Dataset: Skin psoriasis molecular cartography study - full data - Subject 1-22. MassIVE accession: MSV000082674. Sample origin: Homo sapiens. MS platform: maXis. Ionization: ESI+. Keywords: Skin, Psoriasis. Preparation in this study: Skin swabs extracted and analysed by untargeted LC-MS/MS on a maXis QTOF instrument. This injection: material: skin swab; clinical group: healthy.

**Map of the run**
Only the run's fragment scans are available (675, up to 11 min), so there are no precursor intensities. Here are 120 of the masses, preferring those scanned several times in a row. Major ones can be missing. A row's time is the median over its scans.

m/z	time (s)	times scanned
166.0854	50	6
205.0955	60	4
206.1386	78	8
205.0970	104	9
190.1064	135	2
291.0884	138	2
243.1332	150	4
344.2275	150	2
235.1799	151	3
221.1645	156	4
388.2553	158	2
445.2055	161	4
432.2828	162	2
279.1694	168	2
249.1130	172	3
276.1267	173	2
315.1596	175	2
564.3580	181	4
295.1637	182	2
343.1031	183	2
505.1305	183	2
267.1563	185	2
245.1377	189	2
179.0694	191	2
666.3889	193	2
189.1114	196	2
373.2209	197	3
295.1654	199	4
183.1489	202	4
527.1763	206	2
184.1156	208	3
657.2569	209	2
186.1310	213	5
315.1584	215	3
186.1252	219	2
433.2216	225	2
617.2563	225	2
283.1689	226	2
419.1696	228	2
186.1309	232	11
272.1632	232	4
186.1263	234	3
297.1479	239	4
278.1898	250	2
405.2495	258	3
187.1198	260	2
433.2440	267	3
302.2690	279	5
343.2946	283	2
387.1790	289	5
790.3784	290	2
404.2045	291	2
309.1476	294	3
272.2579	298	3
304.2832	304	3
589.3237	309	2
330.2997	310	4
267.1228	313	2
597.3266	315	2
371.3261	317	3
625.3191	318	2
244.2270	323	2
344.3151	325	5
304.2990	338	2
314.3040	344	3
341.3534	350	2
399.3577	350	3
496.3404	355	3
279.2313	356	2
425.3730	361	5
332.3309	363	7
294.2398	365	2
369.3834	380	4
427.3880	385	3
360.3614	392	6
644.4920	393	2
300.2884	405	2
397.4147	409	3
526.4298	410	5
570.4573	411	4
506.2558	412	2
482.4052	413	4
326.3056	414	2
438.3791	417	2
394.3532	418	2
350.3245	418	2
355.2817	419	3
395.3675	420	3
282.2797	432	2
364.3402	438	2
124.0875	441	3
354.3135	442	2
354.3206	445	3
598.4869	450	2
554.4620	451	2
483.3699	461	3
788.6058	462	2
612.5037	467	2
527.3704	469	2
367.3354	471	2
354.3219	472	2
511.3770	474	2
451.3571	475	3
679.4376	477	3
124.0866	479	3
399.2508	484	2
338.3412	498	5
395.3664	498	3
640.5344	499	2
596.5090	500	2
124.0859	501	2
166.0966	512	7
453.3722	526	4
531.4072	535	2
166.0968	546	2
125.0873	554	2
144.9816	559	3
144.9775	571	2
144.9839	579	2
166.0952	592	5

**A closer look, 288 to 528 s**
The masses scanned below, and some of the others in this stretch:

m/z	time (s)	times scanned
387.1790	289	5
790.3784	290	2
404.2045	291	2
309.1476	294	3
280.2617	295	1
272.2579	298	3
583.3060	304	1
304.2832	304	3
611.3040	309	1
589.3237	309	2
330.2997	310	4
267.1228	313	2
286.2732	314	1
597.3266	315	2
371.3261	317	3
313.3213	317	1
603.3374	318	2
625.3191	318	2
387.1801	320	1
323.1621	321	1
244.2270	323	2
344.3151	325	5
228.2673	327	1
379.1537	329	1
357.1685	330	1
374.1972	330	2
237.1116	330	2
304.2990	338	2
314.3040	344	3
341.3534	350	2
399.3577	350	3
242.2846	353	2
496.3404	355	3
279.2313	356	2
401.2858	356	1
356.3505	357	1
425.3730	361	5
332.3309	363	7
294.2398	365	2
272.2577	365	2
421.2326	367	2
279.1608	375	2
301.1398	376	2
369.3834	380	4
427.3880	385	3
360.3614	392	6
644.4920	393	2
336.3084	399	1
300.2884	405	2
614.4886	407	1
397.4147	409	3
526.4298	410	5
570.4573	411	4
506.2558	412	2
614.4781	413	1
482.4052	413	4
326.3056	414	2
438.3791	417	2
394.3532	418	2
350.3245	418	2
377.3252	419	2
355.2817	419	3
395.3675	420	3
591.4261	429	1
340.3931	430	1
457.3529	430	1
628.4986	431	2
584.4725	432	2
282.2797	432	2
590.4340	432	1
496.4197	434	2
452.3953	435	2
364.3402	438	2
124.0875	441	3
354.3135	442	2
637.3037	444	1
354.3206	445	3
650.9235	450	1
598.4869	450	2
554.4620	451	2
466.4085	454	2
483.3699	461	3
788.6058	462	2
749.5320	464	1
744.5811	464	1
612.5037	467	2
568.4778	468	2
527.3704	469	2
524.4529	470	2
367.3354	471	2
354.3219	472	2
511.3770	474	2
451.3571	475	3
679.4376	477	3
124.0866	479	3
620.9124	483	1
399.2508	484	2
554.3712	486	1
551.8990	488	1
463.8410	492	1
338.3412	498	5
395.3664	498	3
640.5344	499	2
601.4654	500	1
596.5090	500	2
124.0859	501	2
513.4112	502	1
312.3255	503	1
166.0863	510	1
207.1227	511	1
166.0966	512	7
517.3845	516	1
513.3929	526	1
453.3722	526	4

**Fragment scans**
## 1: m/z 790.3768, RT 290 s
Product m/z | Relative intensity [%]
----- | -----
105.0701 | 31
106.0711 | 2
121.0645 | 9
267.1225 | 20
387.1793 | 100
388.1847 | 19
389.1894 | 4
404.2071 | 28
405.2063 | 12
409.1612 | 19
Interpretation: Tentative composition C44H56NO12+. Another ion of the same compound would help confirm this.
Annotated peaks: 105.0701 C8H9+; 121.0645 C8H9O+; 267.1225 C14H19O5+; 387.1793 C22H27O6+; 404.2071 C22H30NO6+; 405.2063 C26H29O4+

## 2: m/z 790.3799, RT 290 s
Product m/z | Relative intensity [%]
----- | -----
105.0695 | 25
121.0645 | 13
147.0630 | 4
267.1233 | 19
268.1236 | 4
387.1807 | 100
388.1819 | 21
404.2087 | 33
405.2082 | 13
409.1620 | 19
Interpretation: [2M+NH4]+ of C22H26O6; best candidate, uncertain: Cc1ccc(C2OC3COC(c4ccc(C)cc4)OC3C(C(O)CO)O2)cc1. Another ion of the same compound would help confirm this.
Annotated peaks: 105.0695 C8H9+; 121.0645 C8H9O+; 267.1233 C14H19O5+; 387.1807 C22H27O6+; 404.2087 C22H30NO6+; 409.1620 C24H25O6+

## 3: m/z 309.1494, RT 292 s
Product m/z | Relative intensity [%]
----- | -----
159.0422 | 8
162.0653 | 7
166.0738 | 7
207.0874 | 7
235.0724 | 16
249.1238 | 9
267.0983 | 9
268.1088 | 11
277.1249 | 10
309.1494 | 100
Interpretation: Tentative composition C20H21O3+. This scan alone may not settle the call.

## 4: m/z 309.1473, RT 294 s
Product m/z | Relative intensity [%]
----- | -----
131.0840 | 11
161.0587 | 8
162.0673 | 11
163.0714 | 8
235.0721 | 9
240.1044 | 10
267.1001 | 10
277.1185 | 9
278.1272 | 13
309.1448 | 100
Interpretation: Neutral losses: C3H6 to 267.1001.

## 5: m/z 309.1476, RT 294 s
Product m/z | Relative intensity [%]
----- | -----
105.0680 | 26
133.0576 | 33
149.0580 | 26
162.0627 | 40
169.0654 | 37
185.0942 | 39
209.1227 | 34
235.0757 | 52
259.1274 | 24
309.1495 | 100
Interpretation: Tentative composition C20H21O3+. Much of the strong signal is not assigned to this ion.

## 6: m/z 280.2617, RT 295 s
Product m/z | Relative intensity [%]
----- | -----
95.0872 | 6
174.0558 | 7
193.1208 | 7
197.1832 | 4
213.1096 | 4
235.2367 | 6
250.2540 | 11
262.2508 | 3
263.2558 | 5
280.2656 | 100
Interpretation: Tentative composition C18H34NO+. This scan alone may not settle the call.

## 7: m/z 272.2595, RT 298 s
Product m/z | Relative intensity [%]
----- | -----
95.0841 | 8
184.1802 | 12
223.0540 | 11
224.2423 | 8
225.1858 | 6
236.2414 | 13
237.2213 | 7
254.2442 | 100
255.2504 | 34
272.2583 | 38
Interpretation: The ion is C16H34NO2+. This scan alone may not settle the call. Much of the strong signal is not assigned to this ion.

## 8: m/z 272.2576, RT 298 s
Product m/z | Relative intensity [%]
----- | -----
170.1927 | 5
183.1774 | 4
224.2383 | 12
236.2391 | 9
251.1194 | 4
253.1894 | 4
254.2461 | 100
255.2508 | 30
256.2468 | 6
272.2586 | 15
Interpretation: Likely formula C16H33NO2 ([M+H]+, ion C16H34NO2+). This scan alone may not settle the call.
Annotated peaks: 224.2383 C15H30N+ loss of CH4O2; 254.2461 C16H32NO+ loss of H2O; 272.2586 C16H34NO2+ (precursor)

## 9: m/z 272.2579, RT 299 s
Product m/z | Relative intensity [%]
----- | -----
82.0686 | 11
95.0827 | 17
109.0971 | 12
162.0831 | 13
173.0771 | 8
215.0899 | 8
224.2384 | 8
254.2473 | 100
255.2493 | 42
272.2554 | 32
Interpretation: Likely formula C16H33NO2 ([M+H]+, ion C16H34NO2+). This scan alone may not settle the call.
Annotated peaks: 224.2384 C15H30N+ loss of CH4O2; 254.2473 C16H32NO+ loss of H2O; 272.2554 C16H34NO2+ (precursor)

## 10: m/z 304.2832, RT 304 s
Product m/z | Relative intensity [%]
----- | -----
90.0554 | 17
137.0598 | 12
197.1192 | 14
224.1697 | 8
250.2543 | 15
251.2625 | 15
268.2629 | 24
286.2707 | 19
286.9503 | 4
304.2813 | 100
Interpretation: Neutral losses: 2 H2O to 268.2629. By mass alone: 90.0554 C3H8NO2+.

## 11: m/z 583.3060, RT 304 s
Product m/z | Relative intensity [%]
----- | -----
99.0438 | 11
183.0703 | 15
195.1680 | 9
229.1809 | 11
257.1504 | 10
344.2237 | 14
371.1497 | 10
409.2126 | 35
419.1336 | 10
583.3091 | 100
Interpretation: Tentative composition C28H48NaO11+. Another ion of the same compound would help confirm this.

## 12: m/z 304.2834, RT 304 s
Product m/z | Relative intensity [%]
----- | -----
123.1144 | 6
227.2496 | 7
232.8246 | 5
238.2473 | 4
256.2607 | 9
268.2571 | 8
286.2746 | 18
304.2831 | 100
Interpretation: Tentative composition C17H38NO3+. This scan alone may not settle the call.

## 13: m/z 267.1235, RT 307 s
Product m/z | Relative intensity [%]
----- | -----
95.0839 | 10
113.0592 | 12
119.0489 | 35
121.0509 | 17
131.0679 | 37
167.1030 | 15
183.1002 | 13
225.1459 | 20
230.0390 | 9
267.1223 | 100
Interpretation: Tentative composition C14H19O5+. This scan alone may not settle the call.

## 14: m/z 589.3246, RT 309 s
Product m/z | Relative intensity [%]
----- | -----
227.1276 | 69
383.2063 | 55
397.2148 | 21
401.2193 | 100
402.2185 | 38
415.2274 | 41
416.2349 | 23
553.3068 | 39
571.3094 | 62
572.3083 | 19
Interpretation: Tentative composition C29H49O12+.
Annotated peaks: 227.1276 C12H19O4+; 383.2063 C20H31O7+; 401.2193 C20H33O8+; 571.3094 C29H47O11+ loss of H2O

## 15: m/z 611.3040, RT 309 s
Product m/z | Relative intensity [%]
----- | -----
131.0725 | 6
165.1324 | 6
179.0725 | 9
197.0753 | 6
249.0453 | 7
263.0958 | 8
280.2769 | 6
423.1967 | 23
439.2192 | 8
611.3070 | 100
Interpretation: Tentative composition C29H48NaO12+. This scan alone may not settle the call.

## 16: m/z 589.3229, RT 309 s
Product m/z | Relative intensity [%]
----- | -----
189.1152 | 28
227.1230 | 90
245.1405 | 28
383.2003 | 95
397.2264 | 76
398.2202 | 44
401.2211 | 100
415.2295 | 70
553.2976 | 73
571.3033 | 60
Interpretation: The ion is C29H49O12+. This scan alone may not settle the call. Much of the strong signal is not assigned to this ion.

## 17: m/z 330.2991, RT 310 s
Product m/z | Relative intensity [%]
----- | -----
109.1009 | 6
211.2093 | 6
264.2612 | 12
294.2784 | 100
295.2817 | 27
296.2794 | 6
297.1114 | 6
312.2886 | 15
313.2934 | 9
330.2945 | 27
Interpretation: The ion is C19H40NO3+. This scan alone may not settle the call.
Annotated peaks: 109.1009 C8H13+; 294.2784 C19H36NO+ loss of 2 H2O; 312.2886 C19H38NO2+ loss of H2O

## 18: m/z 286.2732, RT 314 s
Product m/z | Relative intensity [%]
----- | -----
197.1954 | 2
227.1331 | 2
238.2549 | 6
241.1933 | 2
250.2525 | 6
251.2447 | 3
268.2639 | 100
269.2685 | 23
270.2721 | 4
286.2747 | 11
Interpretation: The ion is C17H36NO2+. This scan alone may not settle the call.
Structure candidates for C17H35NO2 [M+H]+, most likely first: 3-hydroxy-N-methylhexadecanamide, CCCCCCCCCCCCCC(O)CC(=O)NC: 10%; other: 90%
Annotated peaks: 250.2525 C17H32N+ loss of 2 H2O; 268.2639 C17H34NO+ loss of H2O; 286.2747 C17H36NO2+ (precursor)

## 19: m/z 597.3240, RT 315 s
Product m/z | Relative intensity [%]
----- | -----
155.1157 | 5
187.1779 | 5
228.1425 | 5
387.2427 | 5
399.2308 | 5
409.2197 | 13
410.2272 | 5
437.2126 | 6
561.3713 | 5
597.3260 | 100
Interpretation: The ion is C29H50NaO11+. This scan alone may not settle the call.

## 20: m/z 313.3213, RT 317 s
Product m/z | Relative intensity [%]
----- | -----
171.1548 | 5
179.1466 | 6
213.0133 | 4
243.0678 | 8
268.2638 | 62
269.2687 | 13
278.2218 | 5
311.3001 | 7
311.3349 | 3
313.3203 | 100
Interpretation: Likely formula C19H40N2O ([M+H]+, ion C19H41N2O+).
Structure candidates for C19H40N2O [M+H]+, most likely first: N-[3-(dimethylamino)propyl]tetradecanamide, CCCCCCCCCCCCCC(=O)NCCCN(C)C: 46%; N-[2-(dimethylamino)ethyl]pentadecanamide, CCCCCCCCCCCCCCC(=O)NCCN(C)C: 5%; other: 49%
Annotated peaks: 268.2638 C17H34NO+ loss of C2H7N; 313.3203 C19H41N2O+ (precursor)

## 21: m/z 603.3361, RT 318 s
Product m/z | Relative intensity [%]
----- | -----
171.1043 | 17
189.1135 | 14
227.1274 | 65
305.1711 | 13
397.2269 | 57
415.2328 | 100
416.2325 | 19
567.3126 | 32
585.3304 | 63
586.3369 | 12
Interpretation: Tentative composition C30H51O12+.
Annotated peaks: 227.1274 C12H19O4+; 415.2328 C21H35O8+; 567.3126 C30H47O10+ loss of 2 H2O; 585.3304 C30H49O11+ loss of H2O; 586.3369 C30H50O11+•

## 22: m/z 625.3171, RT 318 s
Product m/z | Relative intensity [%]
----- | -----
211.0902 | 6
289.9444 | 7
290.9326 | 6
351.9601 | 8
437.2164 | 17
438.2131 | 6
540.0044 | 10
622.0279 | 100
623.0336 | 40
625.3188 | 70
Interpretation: Tentative composition C30H50NaO12+. This scan alone may not settle the call. Much of the strong signal is not assigned to this ion.

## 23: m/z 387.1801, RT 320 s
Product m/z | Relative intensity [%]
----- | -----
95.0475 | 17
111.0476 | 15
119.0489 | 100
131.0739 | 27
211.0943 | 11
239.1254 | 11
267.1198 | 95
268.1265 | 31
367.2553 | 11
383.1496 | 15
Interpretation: Tentative composition C22H27O6+. This scan alone may not settle the call. Much of the strong signal is not assigned to this ion.

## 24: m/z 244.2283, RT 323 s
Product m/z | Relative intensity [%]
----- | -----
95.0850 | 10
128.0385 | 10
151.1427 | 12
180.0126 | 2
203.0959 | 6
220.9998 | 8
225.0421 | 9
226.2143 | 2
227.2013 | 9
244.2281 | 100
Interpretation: The ion is C14H30NO2+. This scan alone may not settle the call.

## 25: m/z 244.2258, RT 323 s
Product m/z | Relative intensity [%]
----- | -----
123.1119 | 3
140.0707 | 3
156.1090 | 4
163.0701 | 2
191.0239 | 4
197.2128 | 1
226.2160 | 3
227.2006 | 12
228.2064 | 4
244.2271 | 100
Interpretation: Tentative composition C14H30NO2+.
Structure candidates for C14H29NO2 [M+H]+, most likely first: N-lauroylethanolamine, CCCCCCCCCCCC(=O)NCCO: 20%; N-[(2S)-1-hydroxy-3-methylbutan-2-yl]nonanamide, CCCCCCCCC(=O)NC(CO)C(C)C: 5%; other: 75%
Annotated peaks: 226.2160 C14H28NO+ loss of H2O; 227.2006 C14H27O2+ loss of NH3; 244.2271 C14H30NO2+ (precursor)

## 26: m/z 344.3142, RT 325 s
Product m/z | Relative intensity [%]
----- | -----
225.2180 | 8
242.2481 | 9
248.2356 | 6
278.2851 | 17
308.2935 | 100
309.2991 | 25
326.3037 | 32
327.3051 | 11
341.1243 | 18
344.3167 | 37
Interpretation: Likely formula C20H41NO3 ([M+H]+, ion C20H42NO3+). This scan alone may not settle the call.
Annotated peaks: 242.2481 C15H32NO+; 248.2356 C17H30N+; 278.2851 C19H36N+; 308.2935 C20H38NO+ loss of 2 H2O; 326.3037 C20H40NO2+ loss of H2O; 344.3167 C20H42NO3+ (precursor)

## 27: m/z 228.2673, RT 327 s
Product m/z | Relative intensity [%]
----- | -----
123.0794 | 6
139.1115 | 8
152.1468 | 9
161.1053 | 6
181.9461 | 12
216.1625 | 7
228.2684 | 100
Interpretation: Tentative composition C15H34N+. This scan alone may not settle the call.

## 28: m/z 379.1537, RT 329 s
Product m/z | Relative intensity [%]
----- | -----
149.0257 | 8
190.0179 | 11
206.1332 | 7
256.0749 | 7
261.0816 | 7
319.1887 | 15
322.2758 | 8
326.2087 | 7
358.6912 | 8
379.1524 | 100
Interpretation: Tentative composition C21H24NaO5+. Another ion of the same compound would help confirm this.

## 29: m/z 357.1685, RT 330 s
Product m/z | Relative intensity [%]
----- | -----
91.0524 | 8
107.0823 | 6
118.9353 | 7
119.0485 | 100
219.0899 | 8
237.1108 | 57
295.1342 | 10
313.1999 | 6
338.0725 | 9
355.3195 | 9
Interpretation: Tentative composition C21H25O5+.
Structure candidates for C21H24O5 [M+H]+, most likely first: 3-(3-benzoyloxypropoxy)propyl 4-methylbenzoate, Cc1ccc(C(=O)OCCCOCCCOC(=O)c2ccccc2)cc1: 11%; other: 89%
Annotated peaks: 119.0485 C8H7O+; 237.1108 C13H17O4+; 295.1342 C19H19O3+ loss of C2H6O2

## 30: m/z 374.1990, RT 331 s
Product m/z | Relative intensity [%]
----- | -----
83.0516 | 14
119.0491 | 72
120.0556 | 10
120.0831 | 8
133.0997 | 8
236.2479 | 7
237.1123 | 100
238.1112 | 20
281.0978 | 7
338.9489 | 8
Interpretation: Ranked ion formulas (unconfirmed): C18H32NO5S+, score 0.28.

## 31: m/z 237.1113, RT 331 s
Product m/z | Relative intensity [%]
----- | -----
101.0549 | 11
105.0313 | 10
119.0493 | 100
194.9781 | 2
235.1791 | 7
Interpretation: Likely formula C13H16O4 ([M+H]+, ion C13H17O4+).
Annotated peaks: 119.0493 C8H7O+

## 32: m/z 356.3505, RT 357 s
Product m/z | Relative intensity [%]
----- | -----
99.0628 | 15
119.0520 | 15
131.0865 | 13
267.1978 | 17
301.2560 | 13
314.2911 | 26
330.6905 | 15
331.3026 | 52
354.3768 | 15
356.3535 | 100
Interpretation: Tentative composition C22H46NO2+. This scan alone may not settle the call. Much of the strong signal is not assigned to this ion.

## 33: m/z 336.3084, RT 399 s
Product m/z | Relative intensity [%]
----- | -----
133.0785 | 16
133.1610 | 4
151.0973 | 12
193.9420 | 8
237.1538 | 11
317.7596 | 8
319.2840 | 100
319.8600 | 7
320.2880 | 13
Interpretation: [M+NH4]+ of C18H38O4; probably Triethylene Glycol Monododecyl Ether, CCCCCCCCCCCCOCCOCCOCCO or a near isomer. This scan alone may not settle the call.
Annotated peaks: 151.0973 C6H15O4+; 319.2840 C18H39O4+ loss of NH3

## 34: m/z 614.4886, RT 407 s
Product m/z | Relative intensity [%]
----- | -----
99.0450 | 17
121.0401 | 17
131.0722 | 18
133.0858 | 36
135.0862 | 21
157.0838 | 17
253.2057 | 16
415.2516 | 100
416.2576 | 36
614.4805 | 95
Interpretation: Tentative composition C31H68NO10+. This scan alone may not settle the call.

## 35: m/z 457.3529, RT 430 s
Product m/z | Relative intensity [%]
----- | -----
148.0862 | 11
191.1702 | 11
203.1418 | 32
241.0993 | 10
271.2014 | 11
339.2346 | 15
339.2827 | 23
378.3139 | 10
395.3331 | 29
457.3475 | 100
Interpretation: Tentative composition C24H50NaO6+. Another ion of the same compound would help confirm this.

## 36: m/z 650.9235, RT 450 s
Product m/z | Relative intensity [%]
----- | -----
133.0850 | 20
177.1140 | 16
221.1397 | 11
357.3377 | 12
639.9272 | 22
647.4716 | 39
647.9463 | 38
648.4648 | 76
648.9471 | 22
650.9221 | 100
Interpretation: No annotation.

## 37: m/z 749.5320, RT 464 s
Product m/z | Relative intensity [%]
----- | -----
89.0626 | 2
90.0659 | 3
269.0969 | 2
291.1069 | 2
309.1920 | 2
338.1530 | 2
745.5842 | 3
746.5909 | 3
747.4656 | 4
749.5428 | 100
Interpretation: Tentative composition C38H78NaO12+. Another ion of the same compound would help confirm this.

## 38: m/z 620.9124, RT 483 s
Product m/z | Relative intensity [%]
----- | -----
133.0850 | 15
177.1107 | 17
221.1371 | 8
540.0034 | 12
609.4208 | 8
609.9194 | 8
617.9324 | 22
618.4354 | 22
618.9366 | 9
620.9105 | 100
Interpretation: No confident match or formula.

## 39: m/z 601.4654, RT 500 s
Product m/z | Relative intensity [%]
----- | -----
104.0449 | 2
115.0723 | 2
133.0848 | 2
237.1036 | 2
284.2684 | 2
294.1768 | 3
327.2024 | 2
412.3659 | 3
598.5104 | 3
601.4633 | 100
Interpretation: Tentative composition C32H66NaO8+. Another ion of the same compound would help confirm this.

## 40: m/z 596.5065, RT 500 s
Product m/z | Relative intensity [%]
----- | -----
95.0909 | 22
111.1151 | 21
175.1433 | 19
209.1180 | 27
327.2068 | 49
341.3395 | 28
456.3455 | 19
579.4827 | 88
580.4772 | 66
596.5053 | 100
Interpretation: Tentative composition C32H70NO8+. This scan alone may not settle the call.

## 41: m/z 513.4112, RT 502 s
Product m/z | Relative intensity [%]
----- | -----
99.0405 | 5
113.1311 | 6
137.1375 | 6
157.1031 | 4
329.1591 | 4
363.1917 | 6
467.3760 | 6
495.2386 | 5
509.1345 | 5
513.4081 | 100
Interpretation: The ion is C28H58NaO6+. Another ion of the same compound would help confirm this.

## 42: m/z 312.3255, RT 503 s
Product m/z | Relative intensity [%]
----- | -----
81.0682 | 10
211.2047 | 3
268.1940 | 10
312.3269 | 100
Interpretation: Tentative composition C20H42NO+. This scan alone may not settle the call.

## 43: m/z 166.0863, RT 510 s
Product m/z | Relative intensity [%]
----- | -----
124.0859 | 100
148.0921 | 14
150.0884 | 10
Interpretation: Tentative composition C9H12NO2+.

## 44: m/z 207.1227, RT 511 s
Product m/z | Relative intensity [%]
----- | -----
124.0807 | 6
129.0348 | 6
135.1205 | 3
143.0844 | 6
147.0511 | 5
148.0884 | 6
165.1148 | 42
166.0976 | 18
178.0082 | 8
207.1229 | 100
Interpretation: The ion is C10H15N4O+. This scan alone may not settle the call.

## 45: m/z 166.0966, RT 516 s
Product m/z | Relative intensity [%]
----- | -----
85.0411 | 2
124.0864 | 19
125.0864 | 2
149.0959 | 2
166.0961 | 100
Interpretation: Likely formula C8H11N3O ([M+H]+, ion C8H12N3O+). This scan alone may not settle the call.
Annotated peaks: 124.0864 C6H10N3+ loss of C2H2O; 166.0961 C8H12N3O+ (precursor)

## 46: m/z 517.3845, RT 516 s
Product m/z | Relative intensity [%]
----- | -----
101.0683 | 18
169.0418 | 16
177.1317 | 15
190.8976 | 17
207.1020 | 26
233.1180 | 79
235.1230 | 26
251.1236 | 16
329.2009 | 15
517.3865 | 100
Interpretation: Tentative composition C32H53O5+. This scan alone may not settle the call.

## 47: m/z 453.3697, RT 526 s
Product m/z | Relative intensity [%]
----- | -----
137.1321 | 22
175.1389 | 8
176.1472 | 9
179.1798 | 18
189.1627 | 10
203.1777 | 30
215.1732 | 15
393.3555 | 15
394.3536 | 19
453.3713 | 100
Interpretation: The ion is C31H49O2+. This scan alone may not settle the call.

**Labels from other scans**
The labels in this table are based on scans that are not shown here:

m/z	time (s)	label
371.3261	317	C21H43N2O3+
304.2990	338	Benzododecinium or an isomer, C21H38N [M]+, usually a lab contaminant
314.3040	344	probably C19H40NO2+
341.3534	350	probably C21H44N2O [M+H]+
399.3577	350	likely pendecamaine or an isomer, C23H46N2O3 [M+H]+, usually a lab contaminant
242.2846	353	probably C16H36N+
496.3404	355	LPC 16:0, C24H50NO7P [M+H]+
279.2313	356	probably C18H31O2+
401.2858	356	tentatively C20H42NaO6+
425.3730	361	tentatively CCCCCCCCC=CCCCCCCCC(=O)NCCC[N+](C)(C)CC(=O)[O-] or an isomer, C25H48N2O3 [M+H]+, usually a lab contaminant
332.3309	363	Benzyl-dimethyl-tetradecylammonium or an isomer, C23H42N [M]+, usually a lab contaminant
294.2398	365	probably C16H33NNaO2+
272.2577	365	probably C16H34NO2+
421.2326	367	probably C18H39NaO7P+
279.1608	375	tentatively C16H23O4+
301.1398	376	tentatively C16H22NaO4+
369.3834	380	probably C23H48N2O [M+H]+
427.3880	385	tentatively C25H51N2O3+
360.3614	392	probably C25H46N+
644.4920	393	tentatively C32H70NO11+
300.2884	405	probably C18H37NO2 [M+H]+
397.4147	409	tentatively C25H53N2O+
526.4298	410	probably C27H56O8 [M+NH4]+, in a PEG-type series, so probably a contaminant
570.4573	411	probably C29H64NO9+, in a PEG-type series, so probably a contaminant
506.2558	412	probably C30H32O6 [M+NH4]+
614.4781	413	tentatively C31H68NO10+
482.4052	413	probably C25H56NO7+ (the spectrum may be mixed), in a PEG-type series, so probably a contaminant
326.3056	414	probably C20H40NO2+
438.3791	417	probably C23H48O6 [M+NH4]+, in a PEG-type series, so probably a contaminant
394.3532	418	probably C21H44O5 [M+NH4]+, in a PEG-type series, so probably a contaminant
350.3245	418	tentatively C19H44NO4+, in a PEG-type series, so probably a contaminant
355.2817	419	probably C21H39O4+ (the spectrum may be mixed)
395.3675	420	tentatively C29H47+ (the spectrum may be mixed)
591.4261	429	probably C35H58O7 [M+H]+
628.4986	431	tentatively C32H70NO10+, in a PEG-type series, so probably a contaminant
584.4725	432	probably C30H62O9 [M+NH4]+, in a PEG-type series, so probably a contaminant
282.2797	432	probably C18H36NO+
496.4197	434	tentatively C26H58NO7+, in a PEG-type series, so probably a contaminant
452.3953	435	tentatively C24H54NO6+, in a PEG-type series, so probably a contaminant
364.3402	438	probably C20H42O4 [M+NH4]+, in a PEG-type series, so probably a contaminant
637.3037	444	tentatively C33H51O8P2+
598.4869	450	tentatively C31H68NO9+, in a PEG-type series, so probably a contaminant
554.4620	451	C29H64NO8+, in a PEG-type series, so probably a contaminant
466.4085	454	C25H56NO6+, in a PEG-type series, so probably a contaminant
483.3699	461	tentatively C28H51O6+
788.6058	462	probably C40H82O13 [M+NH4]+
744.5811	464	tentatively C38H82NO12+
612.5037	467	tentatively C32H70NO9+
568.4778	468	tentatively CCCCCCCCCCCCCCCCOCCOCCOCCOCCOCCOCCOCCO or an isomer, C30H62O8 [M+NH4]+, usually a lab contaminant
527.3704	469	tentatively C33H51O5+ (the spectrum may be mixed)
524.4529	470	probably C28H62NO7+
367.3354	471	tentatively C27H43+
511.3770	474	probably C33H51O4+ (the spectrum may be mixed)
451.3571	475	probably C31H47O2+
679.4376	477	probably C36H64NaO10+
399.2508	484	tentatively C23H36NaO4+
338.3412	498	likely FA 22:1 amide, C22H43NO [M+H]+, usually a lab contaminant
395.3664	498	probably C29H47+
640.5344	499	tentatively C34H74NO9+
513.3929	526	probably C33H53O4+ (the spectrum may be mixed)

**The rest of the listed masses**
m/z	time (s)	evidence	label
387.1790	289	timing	probably [M+H]+ of the molecule that gives 790.3784 (C22H26O6)
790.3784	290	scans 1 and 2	tentatively Cc1ccc(C2OC3COC(c4ccc(C)cc4)OC3C(C(O)CO)O2)cc1, C22H26O6 [2M+NH4]+
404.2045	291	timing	probably [M+NH4]+ of the molecule that gives 790.3784 (C22H26O6)
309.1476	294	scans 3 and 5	tentatively C20H21O3+
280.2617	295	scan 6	tentatively C18H34NO+
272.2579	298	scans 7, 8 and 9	probably C16H33NO2 [M+H]+
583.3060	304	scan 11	tentatively C28H48NaO11+
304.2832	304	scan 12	tentatively C17H38NO3+
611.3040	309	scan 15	tentatively C29H48NaO12+
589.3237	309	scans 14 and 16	tentatively C29H49O12+
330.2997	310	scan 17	probably C19H40NO3+
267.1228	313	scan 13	tentatively C14H19O5+
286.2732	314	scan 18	probably C17H36NO2+
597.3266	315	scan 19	probably C29H50NaO11+
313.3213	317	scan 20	probably C19H40N2O [M+H]+
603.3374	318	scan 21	tentatively C30H51O12+
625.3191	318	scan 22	tentatively C30H50NaO12+ (the spectrum may be mixed)
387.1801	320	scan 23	tentatively C22H27O6+ (the spectrum may be mixed)
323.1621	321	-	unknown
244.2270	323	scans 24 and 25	probably C14H30NO2+
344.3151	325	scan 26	probably C20H41NO3 [M+H]+
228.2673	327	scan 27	tentatively C15H34N+
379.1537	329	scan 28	tentatively C21H24NaO5+
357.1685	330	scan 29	tentatively C21H25O5+
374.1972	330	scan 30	unknown
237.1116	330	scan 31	probably C13H16O4 [M+H]+
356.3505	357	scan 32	tentatively C22H46NO2+ (the spectrum may be mixed)
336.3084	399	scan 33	likely Triethylene Glycol Monododecyl Ether or an isomer, C18H38O4 [M+NH4]+, usually a lab contaminant
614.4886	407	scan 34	tentatively C31H68NO10+
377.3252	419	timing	probably [M+H]+ of the molecule that gives 394.3532 (C21H44O5), in a PEG-type series, so probably a contaminant
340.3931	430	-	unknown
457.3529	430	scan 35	tentatively C24H50NaO6+
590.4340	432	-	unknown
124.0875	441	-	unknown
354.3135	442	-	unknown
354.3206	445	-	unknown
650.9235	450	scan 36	unknown
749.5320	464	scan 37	tentatively C38H78NaO12+
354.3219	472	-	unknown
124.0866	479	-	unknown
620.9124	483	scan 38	unknown
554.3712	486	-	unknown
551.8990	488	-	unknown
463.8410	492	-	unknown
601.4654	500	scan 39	tentatively C32H66NaO8+
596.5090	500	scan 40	tentatively C32H70NO8+
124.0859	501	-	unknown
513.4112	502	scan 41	probably C28H58NaO6+
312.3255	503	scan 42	tentatively C20H42NO+
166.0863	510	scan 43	tentatively C9H12NO2+
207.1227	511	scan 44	probably C10H15N4O+
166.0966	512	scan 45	probably C8H11N3O [M+H]+
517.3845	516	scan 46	tentatively C32H53O5+
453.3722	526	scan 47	probably C31H49O2+

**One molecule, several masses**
- At 290 s, 3 masses probably come from one molecule, tentatively Cc1ccc(C2OC3COC(c4ccc(C)cc4)OC3C(C(O)CO)O2)cc1 (C22H26O6): 790.3784 [2M+NH4]+, 387.1790 [M+H]+ and 404.2045 [M+NH4]+.
- At 418 s, 2 masses probably come from one molecule, C21H44O5, in a PEG-type series, so probably a contaminant: 394.3532 [M+NH4]+ and 377.3252 [M+H]+.